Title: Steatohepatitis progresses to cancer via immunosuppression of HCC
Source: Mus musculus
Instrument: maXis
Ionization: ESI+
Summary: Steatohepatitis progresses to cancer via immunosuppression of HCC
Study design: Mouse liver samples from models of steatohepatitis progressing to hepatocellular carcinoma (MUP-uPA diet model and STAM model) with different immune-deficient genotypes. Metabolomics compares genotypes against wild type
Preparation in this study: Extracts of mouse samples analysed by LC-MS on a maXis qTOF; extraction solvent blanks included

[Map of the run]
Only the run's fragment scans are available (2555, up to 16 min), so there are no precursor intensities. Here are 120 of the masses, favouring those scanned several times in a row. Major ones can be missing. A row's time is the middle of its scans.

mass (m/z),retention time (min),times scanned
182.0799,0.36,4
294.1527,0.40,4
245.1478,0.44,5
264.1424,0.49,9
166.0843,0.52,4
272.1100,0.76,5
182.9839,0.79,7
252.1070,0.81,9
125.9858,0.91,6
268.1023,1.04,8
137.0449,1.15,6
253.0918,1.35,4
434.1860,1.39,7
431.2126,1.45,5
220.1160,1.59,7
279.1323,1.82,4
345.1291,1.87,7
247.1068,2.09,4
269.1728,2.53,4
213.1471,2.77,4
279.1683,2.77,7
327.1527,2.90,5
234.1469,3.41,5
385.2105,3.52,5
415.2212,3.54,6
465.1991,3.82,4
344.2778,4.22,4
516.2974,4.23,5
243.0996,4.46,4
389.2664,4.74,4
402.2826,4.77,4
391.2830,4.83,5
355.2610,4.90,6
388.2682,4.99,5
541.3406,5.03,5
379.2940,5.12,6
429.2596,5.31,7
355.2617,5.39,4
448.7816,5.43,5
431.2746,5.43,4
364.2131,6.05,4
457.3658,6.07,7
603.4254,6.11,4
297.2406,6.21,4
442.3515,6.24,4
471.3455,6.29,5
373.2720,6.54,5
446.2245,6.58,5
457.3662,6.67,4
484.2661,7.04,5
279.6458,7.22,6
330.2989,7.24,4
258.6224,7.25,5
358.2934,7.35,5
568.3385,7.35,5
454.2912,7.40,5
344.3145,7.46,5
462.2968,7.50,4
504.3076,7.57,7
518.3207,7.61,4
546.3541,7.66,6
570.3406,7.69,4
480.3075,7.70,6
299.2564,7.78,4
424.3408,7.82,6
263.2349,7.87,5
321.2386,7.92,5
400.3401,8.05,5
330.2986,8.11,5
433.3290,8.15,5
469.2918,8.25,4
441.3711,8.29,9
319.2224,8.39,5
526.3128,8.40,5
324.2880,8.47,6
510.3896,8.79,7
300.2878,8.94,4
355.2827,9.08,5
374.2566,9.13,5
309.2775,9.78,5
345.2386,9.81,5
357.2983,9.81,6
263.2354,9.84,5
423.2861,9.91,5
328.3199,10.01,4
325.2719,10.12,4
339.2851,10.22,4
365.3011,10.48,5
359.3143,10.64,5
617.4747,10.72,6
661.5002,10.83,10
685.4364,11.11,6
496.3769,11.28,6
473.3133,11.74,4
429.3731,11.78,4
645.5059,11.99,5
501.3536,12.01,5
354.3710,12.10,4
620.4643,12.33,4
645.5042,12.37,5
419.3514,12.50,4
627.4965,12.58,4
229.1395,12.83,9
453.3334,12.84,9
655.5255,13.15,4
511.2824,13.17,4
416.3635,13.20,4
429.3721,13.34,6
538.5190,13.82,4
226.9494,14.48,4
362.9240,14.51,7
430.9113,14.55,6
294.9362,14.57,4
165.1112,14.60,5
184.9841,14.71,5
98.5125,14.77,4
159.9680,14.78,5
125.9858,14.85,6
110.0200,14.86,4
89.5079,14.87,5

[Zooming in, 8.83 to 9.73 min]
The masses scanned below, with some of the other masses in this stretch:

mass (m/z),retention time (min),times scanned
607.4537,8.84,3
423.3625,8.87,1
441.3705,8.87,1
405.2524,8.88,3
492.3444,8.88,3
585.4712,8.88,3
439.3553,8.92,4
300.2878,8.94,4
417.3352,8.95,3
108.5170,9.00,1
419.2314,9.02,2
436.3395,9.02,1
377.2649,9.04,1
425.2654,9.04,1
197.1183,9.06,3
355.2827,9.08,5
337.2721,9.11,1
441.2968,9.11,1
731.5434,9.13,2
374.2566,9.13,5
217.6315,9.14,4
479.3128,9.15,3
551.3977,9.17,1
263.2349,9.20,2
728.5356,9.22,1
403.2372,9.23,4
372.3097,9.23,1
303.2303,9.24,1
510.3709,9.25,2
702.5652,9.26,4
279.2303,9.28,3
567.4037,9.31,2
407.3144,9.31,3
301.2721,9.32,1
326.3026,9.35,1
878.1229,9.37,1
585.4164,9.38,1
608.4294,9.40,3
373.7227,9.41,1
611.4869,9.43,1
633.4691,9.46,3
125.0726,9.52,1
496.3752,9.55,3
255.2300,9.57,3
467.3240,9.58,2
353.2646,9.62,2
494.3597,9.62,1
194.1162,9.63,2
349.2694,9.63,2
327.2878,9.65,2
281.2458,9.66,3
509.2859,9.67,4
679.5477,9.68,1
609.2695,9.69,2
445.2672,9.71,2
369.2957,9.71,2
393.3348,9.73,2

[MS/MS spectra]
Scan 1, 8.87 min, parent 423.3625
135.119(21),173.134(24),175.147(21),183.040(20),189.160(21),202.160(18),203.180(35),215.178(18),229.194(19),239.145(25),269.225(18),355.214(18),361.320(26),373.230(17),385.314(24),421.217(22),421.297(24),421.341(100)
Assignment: Ion formula probably C30H47O+. A better scan would help confirm this. Some main peaks are unassigned, so the spectrum may be mixed.

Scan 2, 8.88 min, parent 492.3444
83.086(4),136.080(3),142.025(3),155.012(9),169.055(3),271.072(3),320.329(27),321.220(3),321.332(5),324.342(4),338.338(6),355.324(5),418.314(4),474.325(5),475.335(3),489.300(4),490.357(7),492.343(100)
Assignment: Ion formula C25H51NO6P+; adduct and structure open. A better scan would help confirm this.

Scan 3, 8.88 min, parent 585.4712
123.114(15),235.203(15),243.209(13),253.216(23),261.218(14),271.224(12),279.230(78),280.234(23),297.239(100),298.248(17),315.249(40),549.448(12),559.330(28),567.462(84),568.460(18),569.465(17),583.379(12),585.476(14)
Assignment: Ion formula probably C34H65O7+.
Peak formulas, by exact mass:
- 585.476 = precursor
- 567.462 = C34H63O6+ loss of H2O
- 549.448 = C34H61O5+ loss of 2 H2O
- 315.249 = C18H35O4+
- 297.239 = C18H33O3+
- 279.230 = C18H31O2+
- 271.224 = C16H31O3+
- 261.218 = C18H29O+
- 253.216 = C16H29O2+
- 243.209 = C18H27+
- 235.203 = C16H27O+

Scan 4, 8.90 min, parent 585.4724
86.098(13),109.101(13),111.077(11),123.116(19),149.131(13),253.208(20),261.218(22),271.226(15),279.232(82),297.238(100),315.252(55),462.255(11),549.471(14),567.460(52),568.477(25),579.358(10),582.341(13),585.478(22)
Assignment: Losses from the precursor: H2O to 567.460. By mass alone: 109.101 C8H13+. No formula scored well. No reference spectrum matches.

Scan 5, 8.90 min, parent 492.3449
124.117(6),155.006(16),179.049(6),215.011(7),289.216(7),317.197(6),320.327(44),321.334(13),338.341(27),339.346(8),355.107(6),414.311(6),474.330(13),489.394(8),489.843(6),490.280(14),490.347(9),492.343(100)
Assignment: Ion formula C25H51NO6P+; adduct and structure open. A better scan would help confirm this.

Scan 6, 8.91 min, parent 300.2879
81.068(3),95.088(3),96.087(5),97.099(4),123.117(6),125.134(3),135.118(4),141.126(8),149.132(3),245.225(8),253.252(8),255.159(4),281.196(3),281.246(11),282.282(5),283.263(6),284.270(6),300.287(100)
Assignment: Ion formula C18H38NO2+; adduct and structure open.

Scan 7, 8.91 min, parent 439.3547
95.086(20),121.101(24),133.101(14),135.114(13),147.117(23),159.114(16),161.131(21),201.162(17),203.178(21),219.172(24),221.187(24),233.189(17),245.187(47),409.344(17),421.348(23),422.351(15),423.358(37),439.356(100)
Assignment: Ion formula C30H47O2+; adduct and structure open.
Peak formulas, by exact mass:
- 439.356 = precursor
- 409.344 = C29H45O+ loss of CH2O
- 245.187 = C17H25O+
- 233.189 = C16H25O+
- 221.187 = C15H25O+
- 219.172 = C15H23O+
- 203.178 = C15H23+
- 201.162 = C15H21+
- 161.131 = C12H17+
- 159.114 = C12H15+
- 147.117 = C11H15+
- 133.101 = C10H13+
- 121.101 = C9H13+
- 95.086 = C7H11+

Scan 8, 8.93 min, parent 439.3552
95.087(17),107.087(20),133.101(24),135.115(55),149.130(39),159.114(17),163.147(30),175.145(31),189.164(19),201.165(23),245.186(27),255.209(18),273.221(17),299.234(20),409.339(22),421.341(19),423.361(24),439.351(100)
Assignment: Ion formula C30H47O2+; adduct and structure open.

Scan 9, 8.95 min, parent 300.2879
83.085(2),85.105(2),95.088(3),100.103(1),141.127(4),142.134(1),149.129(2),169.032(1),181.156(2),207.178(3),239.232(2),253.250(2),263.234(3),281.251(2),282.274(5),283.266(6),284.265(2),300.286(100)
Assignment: Ion formula C18H38NO2+; adduct and structure open.

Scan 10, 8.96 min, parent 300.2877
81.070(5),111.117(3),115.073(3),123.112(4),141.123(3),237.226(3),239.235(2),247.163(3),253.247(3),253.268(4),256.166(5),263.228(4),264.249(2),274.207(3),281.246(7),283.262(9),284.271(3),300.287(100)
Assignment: Tentatively the lipid FA 18:1 (C18H34O2, [M+NH4]+).

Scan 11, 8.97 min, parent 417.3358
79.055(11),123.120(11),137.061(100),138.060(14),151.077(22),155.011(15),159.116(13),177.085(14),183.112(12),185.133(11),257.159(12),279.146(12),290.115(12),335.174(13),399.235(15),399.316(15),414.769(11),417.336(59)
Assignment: Ion formula probably C27H45O3+. Some main peaks are unassigned, so the spectrum may be mixed.

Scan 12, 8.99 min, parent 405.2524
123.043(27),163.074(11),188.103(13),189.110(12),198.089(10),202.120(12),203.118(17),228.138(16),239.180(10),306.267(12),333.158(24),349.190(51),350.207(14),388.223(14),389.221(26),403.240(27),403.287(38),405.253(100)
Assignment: Losses from the precursor: NH3 to 388.223, C4H8 to 349.190. No formula scored well. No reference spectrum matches.

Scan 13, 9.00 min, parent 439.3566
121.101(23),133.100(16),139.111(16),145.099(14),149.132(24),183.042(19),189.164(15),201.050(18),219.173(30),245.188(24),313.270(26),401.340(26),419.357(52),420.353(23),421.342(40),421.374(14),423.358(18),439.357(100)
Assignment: Ion formula probably C30H47O2+.
Peak formulas, by exact mass:
- 439.357 = precursor
- 421.342 = C30H45O+ loss of H2O
- 401.340 = C27H45O2+ loss of C3H2
- 245.188 = C17H25O+
- 219.173 = C15H23O+
- 189.164 = C14H21+
- 149.132 = C11H17+
- 145.099 = C11H13+
- 139.111 = C9H15O+
- 133.100 = C10H13+
- 121.101 = C9H13+

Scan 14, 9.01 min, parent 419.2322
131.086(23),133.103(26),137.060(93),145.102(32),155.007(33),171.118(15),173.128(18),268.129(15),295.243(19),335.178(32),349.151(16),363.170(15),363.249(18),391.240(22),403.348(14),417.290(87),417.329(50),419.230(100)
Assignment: Losses from the precursor: C4H8 to 363.170. By mass alone: 131.086 C10H11+. No formula scored well. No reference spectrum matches.

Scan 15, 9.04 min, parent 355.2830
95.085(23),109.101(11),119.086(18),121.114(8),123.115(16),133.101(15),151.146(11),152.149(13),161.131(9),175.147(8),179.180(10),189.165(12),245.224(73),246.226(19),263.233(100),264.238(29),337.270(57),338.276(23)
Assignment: Tentatively the lipid MG 18:2 (C21H38O4, [M+H]+).
Peak formulas, by exact mass:
- 337.270 = C21H37O3+ loss of H2O
- 263.233 = C18H31O+ loss of C3H8O3
- 245.224 = C18H29+
- 179.180 = C13H23+
- 175.147 = C13H19+
- 161.131 = C12H17+
- 133.101 = C10H13+
- 123.115 = C9H15+
- 119.086 = C9H11+
- 109.101 = C8H13+
- 95.085 = C7H11+

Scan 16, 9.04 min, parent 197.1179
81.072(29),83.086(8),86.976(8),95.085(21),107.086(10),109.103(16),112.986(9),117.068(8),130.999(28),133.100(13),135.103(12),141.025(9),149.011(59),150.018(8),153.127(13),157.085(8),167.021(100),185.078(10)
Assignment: Ion formula probably C11H17O3+. Possibly formed in the source. Some main peaks are unassigned, so the spectrum may be mixed.

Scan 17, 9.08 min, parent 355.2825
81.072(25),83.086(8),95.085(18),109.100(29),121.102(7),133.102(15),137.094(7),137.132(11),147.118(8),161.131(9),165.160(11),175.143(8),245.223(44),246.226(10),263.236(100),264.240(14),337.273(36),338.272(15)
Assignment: C21H39O4+; most likely C21H38O4 as [M+H]+. No structure assigned.
Peak formulas, by exact mass:
- 337.273 = C21H37O3+ loss of H2O
- 263.236 = C18H31O+ loss of C3H8O3
- 161.131 = C12H17+
- 137.132 = C10H17+
- 137.094 = C9H13O+
- 133.102 = C10H13+
- 121.102 = C9H13+
- 109.100 = C8H13+
- 95.085 = C7H11+
- 83.086 = C6H11+

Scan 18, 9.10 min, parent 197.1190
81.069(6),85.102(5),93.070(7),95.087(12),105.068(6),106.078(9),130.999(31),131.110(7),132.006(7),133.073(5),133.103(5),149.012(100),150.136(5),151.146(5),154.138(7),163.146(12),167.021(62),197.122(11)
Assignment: By mass alone: 93.070 C7H9+, 85.102 C6H13+. No formula scored well. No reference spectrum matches.

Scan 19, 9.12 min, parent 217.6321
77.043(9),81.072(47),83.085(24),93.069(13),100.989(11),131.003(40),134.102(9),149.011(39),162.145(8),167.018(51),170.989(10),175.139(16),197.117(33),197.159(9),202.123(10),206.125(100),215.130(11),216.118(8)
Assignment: No formula scored well. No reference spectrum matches.

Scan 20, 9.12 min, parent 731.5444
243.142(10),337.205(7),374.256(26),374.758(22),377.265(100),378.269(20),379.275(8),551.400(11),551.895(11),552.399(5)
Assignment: Elutes with scan 15, and the two masses fit one molecule, C21H38O4, as [M+H]+ there and [2M+Na]+ here. The ion is then C42H76NaO8+.

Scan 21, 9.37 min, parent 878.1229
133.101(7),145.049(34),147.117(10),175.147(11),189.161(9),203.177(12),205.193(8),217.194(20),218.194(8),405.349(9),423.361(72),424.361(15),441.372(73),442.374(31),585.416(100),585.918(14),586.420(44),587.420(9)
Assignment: By mass alone: 133.101 C10H13+. No formula scored well. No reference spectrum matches.

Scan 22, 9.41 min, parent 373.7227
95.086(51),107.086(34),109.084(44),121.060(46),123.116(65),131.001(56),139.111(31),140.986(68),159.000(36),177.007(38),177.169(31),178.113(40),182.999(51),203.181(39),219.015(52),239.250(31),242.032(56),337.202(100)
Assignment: By mass alone: 123.116 C9H15+, 107.086 C8H11+, 95.086 C7H11+. No formula scored well. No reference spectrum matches.

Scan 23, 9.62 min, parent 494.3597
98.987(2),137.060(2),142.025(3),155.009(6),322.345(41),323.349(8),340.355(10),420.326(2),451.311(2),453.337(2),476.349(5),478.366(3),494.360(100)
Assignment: Level 3: C25H52NO6P | [M+H]+ | LPE O-20:1 or isomer. The chain is known only by its carbons and double bonds.
Peak formulas, by exact mass:
- 494.360 = precursor
- 476.349 = C25H51NO5P+ loss of H2O
- 340.355 = C22H46NO+
- 322.345 = C22H44N+
- 155.009 = C3H8O5P+

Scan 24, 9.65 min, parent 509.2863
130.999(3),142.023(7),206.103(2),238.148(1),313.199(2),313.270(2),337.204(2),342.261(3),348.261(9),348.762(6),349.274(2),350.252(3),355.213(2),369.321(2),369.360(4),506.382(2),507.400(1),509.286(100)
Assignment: Ion formula probably C29H42NaO6+. A better scan would help confirm this.

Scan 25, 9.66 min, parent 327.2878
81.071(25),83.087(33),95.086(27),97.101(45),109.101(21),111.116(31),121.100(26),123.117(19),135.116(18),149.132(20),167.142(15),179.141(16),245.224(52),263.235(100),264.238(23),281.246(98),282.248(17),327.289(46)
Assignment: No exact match. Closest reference: FA 18:2 ethyl ester ([M+H]+ 309.2788), shifted by +18.0106 (+H2O). That gives C20H39O3+. The scaffold is a hypothesis.
Peak formulas, by exact mass:
- 327.289 = precursor
- 281.246 = C18H33O2+ loss of C2H6O
- 263.235 = C18H31O+
- 245.224 = C18H29+
- 179.141 = C12H19O+
- 167.142 = C11H19O+
- 149.132 = C11H17+
- 135.116 = C10H15+
- 123.117 = C9H15+
- 121.100 = C9H13+
- 111.116 = C8H15+
- 109.101 = C8H13+
- 97.101 = C7H13+
- 95.086 = C7H11+

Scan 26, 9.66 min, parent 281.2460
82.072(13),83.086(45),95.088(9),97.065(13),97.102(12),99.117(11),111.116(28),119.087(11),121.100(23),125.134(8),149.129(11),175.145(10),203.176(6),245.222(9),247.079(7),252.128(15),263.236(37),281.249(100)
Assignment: Losses from the precursor: H2O to 263.236. Candidate ion formulas, none certain: C18H33O2+, score 0.91. If C18H33O2+: fragment formulas: 263.236 C18H31O+, 121.100 C9H13+, 111.116 C8H15+, 99.117 C7H15+, 97.102 C7H13+, 97.065 C6H9O+, 83.086 C6H11+. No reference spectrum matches.

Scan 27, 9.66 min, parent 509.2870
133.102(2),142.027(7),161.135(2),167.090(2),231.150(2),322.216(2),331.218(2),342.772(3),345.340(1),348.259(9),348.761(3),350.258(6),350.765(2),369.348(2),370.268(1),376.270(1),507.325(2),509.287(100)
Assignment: Ion formula probably C29H42NaO6+. A better scan would help confirm this.

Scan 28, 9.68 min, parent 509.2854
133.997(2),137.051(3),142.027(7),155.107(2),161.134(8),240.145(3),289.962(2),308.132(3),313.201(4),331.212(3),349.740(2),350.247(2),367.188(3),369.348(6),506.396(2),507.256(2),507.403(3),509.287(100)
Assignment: Ion formula probably C29H42NaO6+. A better scan would help confirm this.

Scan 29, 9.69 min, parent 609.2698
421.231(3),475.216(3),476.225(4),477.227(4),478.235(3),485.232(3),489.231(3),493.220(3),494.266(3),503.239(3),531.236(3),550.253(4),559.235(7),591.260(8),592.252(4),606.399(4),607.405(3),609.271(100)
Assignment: Ion formula probably C35H37N4O6+. A better scan would help confirm this.
Peak formulas, by exact mass:
- 609.271 = precursor
- 591.260 = C35H35N4O5+ loss of H2O
- 559.235 = C34H31N4O4+
- 531.236 = C33H31N4O3+ loss of C2H6O3
- 494.266 = C33H36NO3+
- 493.220 = C30H29N4O3+
- 477.227 = C30H29N4O2+
- 475.216 = C28H31N2O5+

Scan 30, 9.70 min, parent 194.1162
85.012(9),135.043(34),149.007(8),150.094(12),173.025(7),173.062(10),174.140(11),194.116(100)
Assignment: Ion formula probably C11H16NO2+.

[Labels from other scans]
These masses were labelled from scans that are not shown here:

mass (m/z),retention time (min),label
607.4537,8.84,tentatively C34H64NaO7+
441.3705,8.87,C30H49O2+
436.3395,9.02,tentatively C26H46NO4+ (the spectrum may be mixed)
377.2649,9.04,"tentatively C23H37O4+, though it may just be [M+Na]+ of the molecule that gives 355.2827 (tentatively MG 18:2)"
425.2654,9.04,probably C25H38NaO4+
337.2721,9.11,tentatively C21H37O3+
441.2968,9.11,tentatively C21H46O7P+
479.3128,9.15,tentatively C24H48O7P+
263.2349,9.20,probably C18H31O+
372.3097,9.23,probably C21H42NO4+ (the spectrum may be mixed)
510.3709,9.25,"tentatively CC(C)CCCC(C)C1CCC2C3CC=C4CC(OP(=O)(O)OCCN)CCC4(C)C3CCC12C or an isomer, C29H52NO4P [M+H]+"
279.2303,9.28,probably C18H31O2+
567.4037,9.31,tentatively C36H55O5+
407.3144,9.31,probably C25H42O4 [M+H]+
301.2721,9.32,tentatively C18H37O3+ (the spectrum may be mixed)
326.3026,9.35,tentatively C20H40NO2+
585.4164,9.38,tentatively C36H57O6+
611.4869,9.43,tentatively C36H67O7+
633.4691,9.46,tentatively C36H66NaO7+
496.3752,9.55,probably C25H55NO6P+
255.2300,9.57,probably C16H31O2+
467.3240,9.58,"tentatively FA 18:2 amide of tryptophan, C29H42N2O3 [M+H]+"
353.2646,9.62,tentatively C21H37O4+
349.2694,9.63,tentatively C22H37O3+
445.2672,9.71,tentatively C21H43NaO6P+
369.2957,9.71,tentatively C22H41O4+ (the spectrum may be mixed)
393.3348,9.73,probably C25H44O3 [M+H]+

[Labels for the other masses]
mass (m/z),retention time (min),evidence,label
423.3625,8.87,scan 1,tentatively C30H47O+ (the spectrum may be mixed)
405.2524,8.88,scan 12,unknown
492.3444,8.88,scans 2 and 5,probably C25H51NO6P+
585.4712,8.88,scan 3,tentatively C34H65O7+
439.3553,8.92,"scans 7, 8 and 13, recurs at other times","C30H47O2+ (perhaps background, or a peak's tail)"
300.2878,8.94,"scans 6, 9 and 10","tentatively FA 18:1, C18H34O2 [M+NH4]+"
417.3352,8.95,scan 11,tentatively C27H45O3+ (the spectrum may be mixed)
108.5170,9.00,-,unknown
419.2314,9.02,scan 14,unknown
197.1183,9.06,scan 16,tentatively C11H17O3+ (the spectrum may be mixed)
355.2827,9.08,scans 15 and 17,"tentatively MG 18:2, C21H38O4 [M+H]+"
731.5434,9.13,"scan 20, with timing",probably [2M+Na]+ of the molecule that gives 355.2827 (tentatively MG 18:2)
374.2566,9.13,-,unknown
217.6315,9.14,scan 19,unknown
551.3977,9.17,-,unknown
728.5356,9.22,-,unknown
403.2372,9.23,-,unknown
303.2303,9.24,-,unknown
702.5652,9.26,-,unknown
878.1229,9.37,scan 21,unknown
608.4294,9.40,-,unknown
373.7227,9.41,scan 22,unknown
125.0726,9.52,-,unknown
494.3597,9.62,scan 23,"tentatively LPE O-20:1 or an isomer, C25H52NO6P [M+H]+"
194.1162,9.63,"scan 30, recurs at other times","tentatively C11H16NO2+ (perhaps background, or a peak's tail)"
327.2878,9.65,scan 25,C20H39O3+
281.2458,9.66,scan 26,unknown
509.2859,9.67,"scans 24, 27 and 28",tentatively C29H42NaO6+
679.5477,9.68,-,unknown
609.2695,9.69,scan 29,tentatively C35H37N4O6+

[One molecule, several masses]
- At 9.08 min, 2 masses probably come from one molecule, tentatively MG 18:2 (C21H38O4): 355.2827 [M+H]+ and 731.5434 [2M+Na]+.